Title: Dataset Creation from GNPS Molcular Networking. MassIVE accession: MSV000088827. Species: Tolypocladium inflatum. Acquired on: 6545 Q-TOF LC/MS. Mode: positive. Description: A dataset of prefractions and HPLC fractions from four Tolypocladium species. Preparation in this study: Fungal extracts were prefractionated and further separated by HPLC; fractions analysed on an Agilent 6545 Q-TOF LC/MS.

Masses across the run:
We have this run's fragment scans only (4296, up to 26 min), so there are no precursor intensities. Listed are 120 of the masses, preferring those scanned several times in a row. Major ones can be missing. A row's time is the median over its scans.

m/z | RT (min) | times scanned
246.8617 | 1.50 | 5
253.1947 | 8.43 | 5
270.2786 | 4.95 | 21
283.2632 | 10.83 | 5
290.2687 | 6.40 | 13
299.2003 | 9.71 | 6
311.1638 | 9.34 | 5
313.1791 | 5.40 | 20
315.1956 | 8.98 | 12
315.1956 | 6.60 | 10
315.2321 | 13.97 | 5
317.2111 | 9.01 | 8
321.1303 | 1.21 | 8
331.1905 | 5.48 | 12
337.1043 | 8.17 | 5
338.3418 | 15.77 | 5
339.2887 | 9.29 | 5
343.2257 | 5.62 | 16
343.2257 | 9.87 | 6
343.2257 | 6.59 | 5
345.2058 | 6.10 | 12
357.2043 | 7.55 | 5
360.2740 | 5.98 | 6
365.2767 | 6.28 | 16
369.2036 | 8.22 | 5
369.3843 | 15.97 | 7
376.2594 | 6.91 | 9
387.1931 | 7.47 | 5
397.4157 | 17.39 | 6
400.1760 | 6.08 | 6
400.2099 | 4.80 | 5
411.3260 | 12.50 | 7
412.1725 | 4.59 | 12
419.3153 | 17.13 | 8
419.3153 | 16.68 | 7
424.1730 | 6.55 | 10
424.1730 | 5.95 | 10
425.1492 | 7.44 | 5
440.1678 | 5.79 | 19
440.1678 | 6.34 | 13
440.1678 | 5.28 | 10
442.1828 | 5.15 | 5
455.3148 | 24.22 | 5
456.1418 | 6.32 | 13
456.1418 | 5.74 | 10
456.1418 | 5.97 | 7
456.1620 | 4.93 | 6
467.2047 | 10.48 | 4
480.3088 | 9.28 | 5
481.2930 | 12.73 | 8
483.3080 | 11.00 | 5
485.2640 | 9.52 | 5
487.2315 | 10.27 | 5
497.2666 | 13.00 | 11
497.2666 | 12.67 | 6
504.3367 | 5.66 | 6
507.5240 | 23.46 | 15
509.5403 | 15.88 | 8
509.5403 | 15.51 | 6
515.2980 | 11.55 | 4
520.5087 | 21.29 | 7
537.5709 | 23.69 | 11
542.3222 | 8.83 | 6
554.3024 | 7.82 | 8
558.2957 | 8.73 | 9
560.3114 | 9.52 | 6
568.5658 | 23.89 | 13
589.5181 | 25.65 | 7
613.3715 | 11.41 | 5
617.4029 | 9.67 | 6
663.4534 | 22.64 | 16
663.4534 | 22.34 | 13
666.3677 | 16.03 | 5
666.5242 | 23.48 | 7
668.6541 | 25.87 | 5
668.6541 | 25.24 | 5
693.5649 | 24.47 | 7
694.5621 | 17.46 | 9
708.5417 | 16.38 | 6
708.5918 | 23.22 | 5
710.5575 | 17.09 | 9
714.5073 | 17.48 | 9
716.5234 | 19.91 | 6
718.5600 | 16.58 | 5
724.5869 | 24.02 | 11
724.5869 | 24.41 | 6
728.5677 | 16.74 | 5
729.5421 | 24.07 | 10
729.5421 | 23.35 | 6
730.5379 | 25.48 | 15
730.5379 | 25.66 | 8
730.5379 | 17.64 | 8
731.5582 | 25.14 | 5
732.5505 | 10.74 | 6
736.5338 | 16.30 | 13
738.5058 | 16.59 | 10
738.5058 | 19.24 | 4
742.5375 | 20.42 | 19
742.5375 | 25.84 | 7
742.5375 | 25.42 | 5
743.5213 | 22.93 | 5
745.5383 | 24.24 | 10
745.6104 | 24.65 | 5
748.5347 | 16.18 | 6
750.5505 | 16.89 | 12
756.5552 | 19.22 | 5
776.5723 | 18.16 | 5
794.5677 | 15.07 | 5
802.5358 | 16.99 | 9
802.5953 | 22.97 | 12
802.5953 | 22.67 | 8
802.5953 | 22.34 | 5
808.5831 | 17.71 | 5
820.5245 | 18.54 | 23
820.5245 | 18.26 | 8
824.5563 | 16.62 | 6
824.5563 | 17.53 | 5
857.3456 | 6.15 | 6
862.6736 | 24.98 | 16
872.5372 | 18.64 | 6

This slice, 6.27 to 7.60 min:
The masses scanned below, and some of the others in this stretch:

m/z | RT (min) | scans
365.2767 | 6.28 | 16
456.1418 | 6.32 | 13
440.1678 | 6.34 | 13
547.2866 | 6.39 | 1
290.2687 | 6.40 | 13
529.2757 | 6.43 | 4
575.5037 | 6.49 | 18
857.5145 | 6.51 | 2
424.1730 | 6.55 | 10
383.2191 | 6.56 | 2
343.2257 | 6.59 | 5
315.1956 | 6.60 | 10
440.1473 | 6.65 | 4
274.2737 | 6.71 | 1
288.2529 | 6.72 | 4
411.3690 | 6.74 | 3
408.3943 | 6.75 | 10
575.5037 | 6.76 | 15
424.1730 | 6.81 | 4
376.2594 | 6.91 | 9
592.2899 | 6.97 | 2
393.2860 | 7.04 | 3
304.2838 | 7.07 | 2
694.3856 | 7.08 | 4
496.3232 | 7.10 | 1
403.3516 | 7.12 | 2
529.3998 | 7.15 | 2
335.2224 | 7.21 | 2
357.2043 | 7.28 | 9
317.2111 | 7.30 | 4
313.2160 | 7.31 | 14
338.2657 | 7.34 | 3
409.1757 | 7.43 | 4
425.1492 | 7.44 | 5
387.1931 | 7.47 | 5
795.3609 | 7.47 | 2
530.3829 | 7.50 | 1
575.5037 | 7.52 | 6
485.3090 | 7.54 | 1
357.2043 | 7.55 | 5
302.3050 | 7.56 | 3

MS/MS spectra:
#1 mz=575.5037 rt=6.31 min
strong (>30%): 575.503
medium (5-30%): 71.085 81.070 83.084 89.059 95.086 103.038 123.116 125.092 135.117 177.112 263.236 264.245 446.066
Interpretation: Ion formula C37H67O4+; adduct and structure open. Estimated probability 0.96.
Peak formulas, by exact mass: 71.085: C5H11+; 81.070: C6H9+; 95.086: C7H11+; 123.116: C9H15+; 135.117: C10H15+; 263.236: C18H31O+; 575.503: C37H67O4+ (precursor)

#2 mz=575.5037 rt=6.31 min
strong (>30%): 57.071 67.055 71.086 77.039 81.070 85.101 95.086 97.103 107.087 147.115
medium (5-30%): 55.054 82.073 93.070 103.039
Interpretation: Ion formula C37H67O4+; adduct and structure open. Estimated probability 0.99. Likely class: Glycerolipids.
Peak formulas, by exact mass: 55.054: C4H7+; 57.071: C4H9+; 67.055: C5H7+; 71.086: C5H11+; 77.039: C6H5+; 81.070: C6H9+; 85.101: C6H13+; 93.070: C7H9+; 95.086: C7H11+; 103.039: C4H7O3+

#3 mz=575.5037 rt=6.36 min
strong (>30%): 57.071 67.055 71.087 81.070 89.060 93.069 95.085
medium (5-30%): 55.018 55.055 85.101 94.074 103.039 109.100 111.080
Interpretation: Ion formula C37H67O4+; adduct and structure open. Estimated probability 0.94. Likely class: Glycerolipids.
Peak formulas, by exact mass: 55.018: C3H3O+; 55.055: C4H7+; 67.055: C5H7+; 81.070: C6H9+; 85.101: C6H13+; 95.085: C7H11+; 103.039: C4H7O3+; 111.080: C7H11O+

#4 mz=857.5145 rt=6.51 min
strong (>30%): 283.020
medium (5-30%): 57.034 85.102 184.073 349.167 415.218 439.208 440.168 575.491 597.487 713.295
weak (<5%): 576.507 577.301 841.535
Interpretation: Best ion formula, uncertain: C43H79NaO13P+. Estimated probability 0.53.
Peak formulas, by exact mass: 57.034: C3H5O+; 85.102: C6H13+; 283.020: C6H13NaO9P+

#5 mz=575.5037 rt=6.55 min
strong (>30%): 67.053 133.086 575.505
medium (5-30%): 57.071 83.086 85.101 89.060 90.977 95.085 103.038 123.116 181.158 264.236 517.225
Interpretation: Ion formula C37H67O4+; adduct and structure open. Estimated probability 0.96. Likely class: Glycerolipids.
Peak formulas, by exact mass: 67.053: C5H7+; 83.086: C6H11+; 85.101: C6H13+; 95.085: C7H11+; 103.038: C4H7O3+; 123.116: C9H15+; 181.158: C12H21O+; 575.505: C37H67O4+ (precursor)

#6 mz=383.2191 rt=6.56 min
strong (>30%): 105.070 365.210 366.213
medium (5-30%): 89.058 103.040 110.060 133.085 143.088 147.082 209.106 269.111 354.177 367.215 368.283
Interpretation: Best ion formula, uncertain: C22H32NaO4+.

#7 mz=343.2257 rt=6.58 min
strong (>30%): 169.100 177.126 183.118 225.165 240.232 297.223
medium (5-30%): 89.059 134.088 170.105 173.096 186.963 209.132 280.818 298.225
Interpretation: Ion formula C22H31O3+; adduct and structure open. A better scan would help confirm this.

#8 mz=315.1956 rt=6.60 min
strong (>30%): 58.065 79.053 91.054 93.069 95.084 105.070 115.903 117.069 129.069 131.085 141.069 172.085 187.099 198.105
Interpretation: Ion formula C20H27O3+; adduct and structure open. Estimated probability 0.99.
Peak formulas, by exact mass: 79.053: C6H7+; 91.054: C7H7+; 93.069: C7H9+; 105.070: C8H9+; 117.069: C9H9+; 129.069: C10H9+; 131.085: C10H11+

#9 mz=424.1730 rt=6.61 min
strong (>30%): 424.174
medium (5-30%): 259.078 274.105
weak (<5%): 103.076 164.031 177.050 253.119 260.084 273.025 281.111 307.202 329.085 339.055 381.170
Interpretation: Fragments with one fitting formula: 103.076 C5H11O2+. Formula: undetermined. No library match.

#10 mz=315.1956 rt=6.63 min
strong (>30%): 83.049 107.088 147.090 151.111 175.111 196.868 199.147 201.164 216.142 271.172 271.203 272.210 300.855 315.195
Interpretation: Ion formula C20H27O3+; adduct and structure open.

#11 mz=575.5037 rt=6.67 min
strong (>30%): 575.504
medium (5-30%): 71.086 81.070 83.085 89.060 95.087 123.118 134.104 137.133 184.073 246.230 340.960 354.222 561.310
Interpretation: Fragments with one fitting formula: 137.133 C10H17+, 89.060 C4H9O2+, 83.085 C6H11+, 81.070 C6H9+. Possible markers: 89.060 (polyethylene glycol unit). Formula: undetermined. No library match.

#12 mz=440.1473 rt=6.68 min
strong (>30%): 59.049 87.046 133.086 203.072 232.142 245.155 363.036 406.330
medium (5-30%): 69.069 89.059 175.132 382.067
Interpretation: Fragments with one fitting formula: 133.086 C6H13O3+, 59.049 C3H7O+. Possible markers: 133.086 (polyethylene glycol unit). Formula: undetermined. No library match.

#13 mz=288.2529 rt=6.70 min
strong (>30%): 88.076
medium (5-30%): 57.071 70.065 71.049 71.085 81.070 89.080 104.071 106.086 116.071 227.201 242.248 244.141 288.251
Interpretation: [M+H]+ of C16H33NO3. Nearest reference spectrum Lauryl diethanolamide, CCCCCCCCCCCC(=O)N(CCO)CCO; the fit is partial, so an isomer is as likely. Chain isomers are possible. Belongs to Fatty Acyls.
Peak formulas, by exact mass: 70.065: C4H8N+; 71.085: C5H11+; 81.070: C6H9+; 88.076: C4H10NO+; 106.086: C4H12NO2+; 227.201: C14H27O2+ (C2H7NO lost); 288.251: C16H34NO3+ (precursor)

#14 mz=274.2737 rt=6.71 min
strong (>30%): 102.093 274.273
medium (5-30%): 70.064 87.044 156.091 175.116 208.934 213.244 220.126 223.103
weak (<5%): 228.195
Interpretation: Best ion formula, uncertain: C16H36NO2+. This ion alone may not settle the call.

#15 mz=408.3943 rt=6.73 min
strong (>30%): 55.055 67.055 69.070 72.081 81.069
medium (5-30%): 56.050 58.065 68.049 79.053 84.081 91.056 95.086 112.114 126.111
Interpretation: Likely formula C25H49N3O ([M+H]+, ion C25H50N3O+). Estimated probability 0.75.
Peak formulas, by exact mass: 55.055: C4H7+; 56.050: C3H6N+; 58.065: C3H8N+; 67.055: C5H7+; 68.049: C4H6N+; 69.070: C5H9+; 72.081: C4H10N+; 79.053: C6H7+; 84.081: C5H10N+; 95.086: C7H11+

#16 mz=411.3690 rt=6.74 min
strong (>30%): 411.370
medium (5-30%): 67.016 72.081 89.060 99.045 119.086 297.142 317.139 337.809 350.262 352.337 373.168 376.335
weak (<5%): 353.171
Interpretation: Fragments with one fitting formula: 119.086 C9H11+, 89.060 C4H9O2+, 72.081 C4H10N+. Possible markers: 89.060 (polyethylene glycol unit). Formula: undetermined. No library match.

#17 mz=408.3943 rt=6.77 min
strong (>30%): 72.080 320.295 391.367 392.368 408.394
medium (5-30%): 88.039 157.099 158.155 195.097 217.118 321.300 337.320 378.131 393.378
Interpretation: Likely formula C25H49N3O ([M+H]+, ion C25H50N3O+). Estimated probability 0.97. Likely class: Carboximidic acids and derivatives.
Peak formulas, by exact mass: 72.080: C4H10N+; 158.155: C9H20NO+; 320.295: C21H38NO+ (C4H12N2 lost); 391.367: C25H47N2O+ (NH3 lost); 408.394: C25H50N3O+ (precursor)

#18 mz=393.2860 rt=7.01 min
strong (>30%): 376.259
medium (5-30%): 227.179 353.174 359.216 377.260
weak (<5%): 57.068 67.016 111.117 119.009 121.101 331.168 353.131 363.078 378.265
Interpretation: Best ion formula, uncertain: C21H37N4O3+. Estimated probability 0.81.
Peak formulas, by exact mass: 227.179: C17H23+; 376.259: C21H34N3O3+ (NH3 lost)

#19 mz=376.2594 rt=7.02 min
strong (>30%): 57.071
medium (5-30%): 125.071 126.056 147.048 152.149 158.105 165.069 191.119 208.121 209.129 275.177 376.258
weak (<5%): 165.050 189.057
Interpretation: [M+H]+ of C21H33N3O3; best candidate, uncertain: CC(C)(C)C(=O)Nc1cc(NC(=O)C(C)(C)C)cc(NC(=O)C(C)(C)C)c1. Estimated probability 0.70.
Candidates for C21H33N3O3 [M+H]+, with the chance of each: CC(C)(C)C(=O)Nc1cc(NC(=O)C(C)(C)C)cc(NC(=O)C(C)(C)C)c1 0.70; something else 0.30
Peak formulas, by exact mass: 57.071: C4H9+; 125.071: C6H9N2O+; 126.056: C6H8NO2+; 165.069: C13H9+; 209.129: C11H17N2O2+; 376.258: C21H34N3O3+ (precursor)

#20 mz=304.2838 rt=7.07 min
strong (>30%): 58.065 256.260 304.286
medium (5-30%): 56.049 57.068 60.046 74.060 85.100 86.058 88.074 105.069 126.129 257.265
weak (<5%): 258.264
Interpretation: Best ion formula, uncertain: C17H38NO3+. A better scan would help confirm this.

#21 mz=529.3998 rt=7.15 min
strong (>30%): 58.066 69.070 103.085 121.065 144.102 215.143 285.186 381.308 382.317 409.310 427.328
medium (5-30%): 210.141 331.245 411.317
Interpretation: Best ion formula, uncertain: C32H53N2O4+. Estimated probability 0.60.
Peak formulas, by exact mass: 58.066: C3H8N+; 69.070: C5H9+; 121.065: C8H9O+; 144.102: C7H14NO2+; 210.141: C16H18+•; 215.143: C15H19O+; 285.186: C19H25O2+; 409.310: C28H41O2+

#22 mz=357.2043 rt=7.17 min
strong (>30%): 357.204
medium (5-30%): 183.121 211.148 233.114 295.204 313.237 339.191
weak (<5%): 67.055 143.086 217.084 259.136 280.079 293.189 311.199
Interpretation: Likely formula C20H30O4 ([M+Na]+, ion C20H30NaO4+).

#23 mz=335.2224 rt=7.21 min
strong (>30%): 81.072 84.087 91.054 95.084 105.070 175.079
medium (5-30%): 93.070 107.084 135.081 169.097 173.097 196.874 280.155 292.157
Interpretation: Elutes with scan 22, and together they fit one molecule, C20H30O4, as [M+Na]+ there and [M+H]+ here. That would make the ion C20H31O4+.

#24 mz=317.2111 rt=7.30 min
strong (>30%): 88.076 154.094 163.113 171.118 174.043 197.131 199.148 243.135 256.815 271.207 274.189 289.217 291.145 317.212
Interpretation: Precursor loses CO to 289.217. Fragments with one fitting formula: 88.076 C4H10NO+. Formula: undetermined. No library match.

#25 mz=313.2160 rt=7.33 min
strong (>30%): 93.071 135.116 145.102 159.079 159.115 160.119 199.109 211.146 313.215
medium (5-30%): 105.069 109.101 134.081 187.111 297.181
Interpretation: Best ion formula, uncertain: C21H29O2+.

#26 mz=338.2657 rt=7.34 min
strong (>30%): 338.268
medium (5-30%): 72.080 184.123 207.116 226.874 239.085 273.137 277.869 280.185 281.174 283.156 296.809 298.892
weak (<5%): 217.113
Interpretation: Fragments with one fitting formula: 72.080 C4H10N+. Formula: undetermined. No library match.

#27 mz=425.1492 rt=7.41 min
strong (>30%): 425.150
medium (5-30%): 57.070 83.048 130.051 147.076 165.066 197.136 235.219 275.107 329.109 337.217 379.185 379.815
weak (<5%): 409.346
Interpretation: Best ion formula, uncertain: C19H31KO6P+. This ion alone may not settle the call.

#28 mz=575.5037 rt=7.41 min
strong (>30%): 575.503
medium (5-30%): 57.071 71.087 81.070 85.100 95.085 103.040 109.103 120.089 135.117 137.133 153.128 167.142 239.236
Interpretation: Ion formula C37H67O4+; adduct and structure open.

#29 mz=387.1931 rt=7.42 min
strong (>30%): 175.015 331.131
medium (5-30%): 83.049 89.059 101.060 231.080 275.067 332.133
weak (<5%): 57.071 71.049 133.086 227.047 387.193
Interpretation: Best ion formula, uncertain: C19H32O6P+. A better scan would help confirm this. Estimated probability 0.73.
Candidates for C19H31O6P [M+H]+, with the chance of each: CC(C)(C)c1ccc(OP2(=O)OCC(CO)(CO)CO2)c(C(C)(C)C)c1 (in silico) 0.11; something else 0.89
Peak formulas, by exact mass: 83.049: C5H7O+; 89.059: C4H9O2+; 101.060: C5H9O2+; 133.086: C6H13O3+; 175.015: C6H8O4P+; 227.047: C10H12O4P+; 275.067: C11H16O6P+; 331.131: C15H24O6P+ (C4H8 lost); 387.193: C19H32O6P+ (precursor)

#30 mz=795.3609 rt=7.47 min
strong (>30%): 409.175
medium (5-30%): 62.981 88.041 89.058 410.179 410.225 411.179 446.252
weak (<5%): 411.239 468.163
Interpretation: Best ion formula, uncertain: C38H62NaO12P2+. This ion alone may not settle the call. Estimated probability 0.73.
Peak formulas, by exact mass: 411.239: C17H42NaO5P2+

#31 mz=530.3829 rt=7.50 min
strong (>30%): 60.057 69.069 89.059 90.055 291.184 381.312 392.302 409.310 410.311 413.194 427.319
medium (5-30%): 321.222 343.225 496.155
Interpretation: Fragments with one fitting formula: 90.055 C3H8NO2+, 89.059 C4H9O2+. Possible markers: 89.059 (polyethylene glycol unit). Formula: undetermined. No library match.

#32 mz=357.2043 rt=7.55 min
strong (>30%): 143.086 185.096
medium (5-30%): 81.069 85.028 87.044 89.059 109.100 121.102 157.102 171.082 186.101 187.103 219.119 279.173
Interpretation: Likely formula C20H30O4 ([M+Na]+, ion C20H30NaO4+). Estimated probability 0.83.
Peak formulas, by exact mass: 85.028: C4H5O2+; 87.044: C4H7O2+; 121.102: C9H13+; 143.086: C11H11+; 157.102: C12H13+; 185.096: C13H13O+; 279.173: C20H23O+

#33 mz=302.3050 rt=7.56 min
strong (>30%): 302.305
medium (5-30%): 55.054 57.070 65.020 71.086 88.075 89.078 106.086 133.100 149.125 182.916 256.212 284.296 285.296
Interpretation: Best ion formula, uncertain: C18H40NO2+.

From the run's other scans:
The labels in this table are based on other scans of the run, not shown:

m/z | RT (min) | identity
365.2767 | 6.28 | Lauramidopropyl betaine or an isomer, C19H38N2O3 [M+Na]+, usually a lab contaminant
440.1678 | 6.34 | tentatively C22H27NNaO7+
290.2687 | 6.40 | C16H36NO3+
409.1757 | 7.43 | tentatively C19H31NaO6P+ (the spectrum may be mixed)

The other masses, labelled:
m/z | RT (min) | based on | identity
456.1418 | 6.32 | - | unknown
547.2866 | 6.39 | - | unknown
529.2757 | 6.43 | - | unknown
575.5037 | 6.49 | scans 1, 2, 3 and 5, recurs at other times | C37H67O4+ (perhaps background, or a peak's tail)
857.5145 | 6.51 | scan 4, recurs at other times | tentatively C43H79NaO13P+ (perhaps background, or a peak's tail)
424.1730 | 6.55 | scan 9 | unknown
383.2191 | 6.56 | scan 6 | tentatively C22H32NaO4+
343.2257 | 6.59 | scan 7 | probably C22H31O3+
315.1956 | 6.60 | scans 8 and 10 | C20H27O3+
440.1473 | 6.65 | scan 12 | unknown
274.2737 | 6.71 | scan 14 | tentatively C16H36NO2+
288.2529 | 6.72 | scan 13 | tentatively Lauryl diethanolamide or an isomer, C16H33NO3 [M+H]+, usually a lab contaminant
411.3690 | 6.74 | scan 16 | unknown
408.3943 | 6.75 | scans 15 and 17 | probably C25H49N3O [M+H]+
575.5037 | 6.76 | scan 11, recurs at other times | unknown (perhaps background, or a peak's tail)
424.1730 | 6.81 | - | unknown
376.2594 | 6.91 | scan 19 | tentatively CC(C)(C)C(=O)Nc1cc(NC(=O)C(C)(C)C)cc(NC(=O)C(C)(C)C)c1, C21H33N3O3 [M+H]+, usually a lab contaminant
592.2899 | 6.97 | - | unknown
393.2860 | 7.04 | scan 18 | tentatively C21H37N4O3+
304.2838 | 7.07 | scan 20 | tentatively C17H38NO3+
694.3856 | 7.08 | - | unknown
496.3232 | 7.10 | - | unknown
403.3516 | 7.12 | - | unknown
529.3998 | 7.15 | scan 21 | tentatively C32H53N2O4+
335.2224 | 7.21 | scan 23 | probably C20H30O4 [M+H]+
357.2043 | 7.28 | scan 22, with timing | probably [M+Na]+ of the molecule that gives 335.2224 (C20H30O4)
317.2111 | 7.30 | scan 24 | unknown
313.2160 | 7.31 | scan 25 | tentatively C21H29O2+
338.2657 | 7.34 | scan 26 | unknown
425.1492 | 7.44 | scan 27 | tentatively C19H31KO6P+
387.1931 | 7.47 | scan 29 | tentatively C19H32O6P+
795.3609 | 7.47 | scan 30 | tentatively C38H62NaO12P2+
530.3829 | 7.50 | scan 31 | unknown
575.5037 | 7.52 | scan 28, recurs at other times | probably C37H67O4+ (perhaps background, or a peak's tail)
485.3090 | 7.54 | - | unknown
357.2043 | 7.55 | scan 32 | probably C20H30O4 [M+Na]+
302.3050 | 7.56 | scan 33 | tentatively C18H40NO2+

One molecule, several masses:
- At 7.21 min, 2 masses probably come from one molecule, C20H30O4: 335.2224 [M+H]+ and 357.2043 [M+Na]+.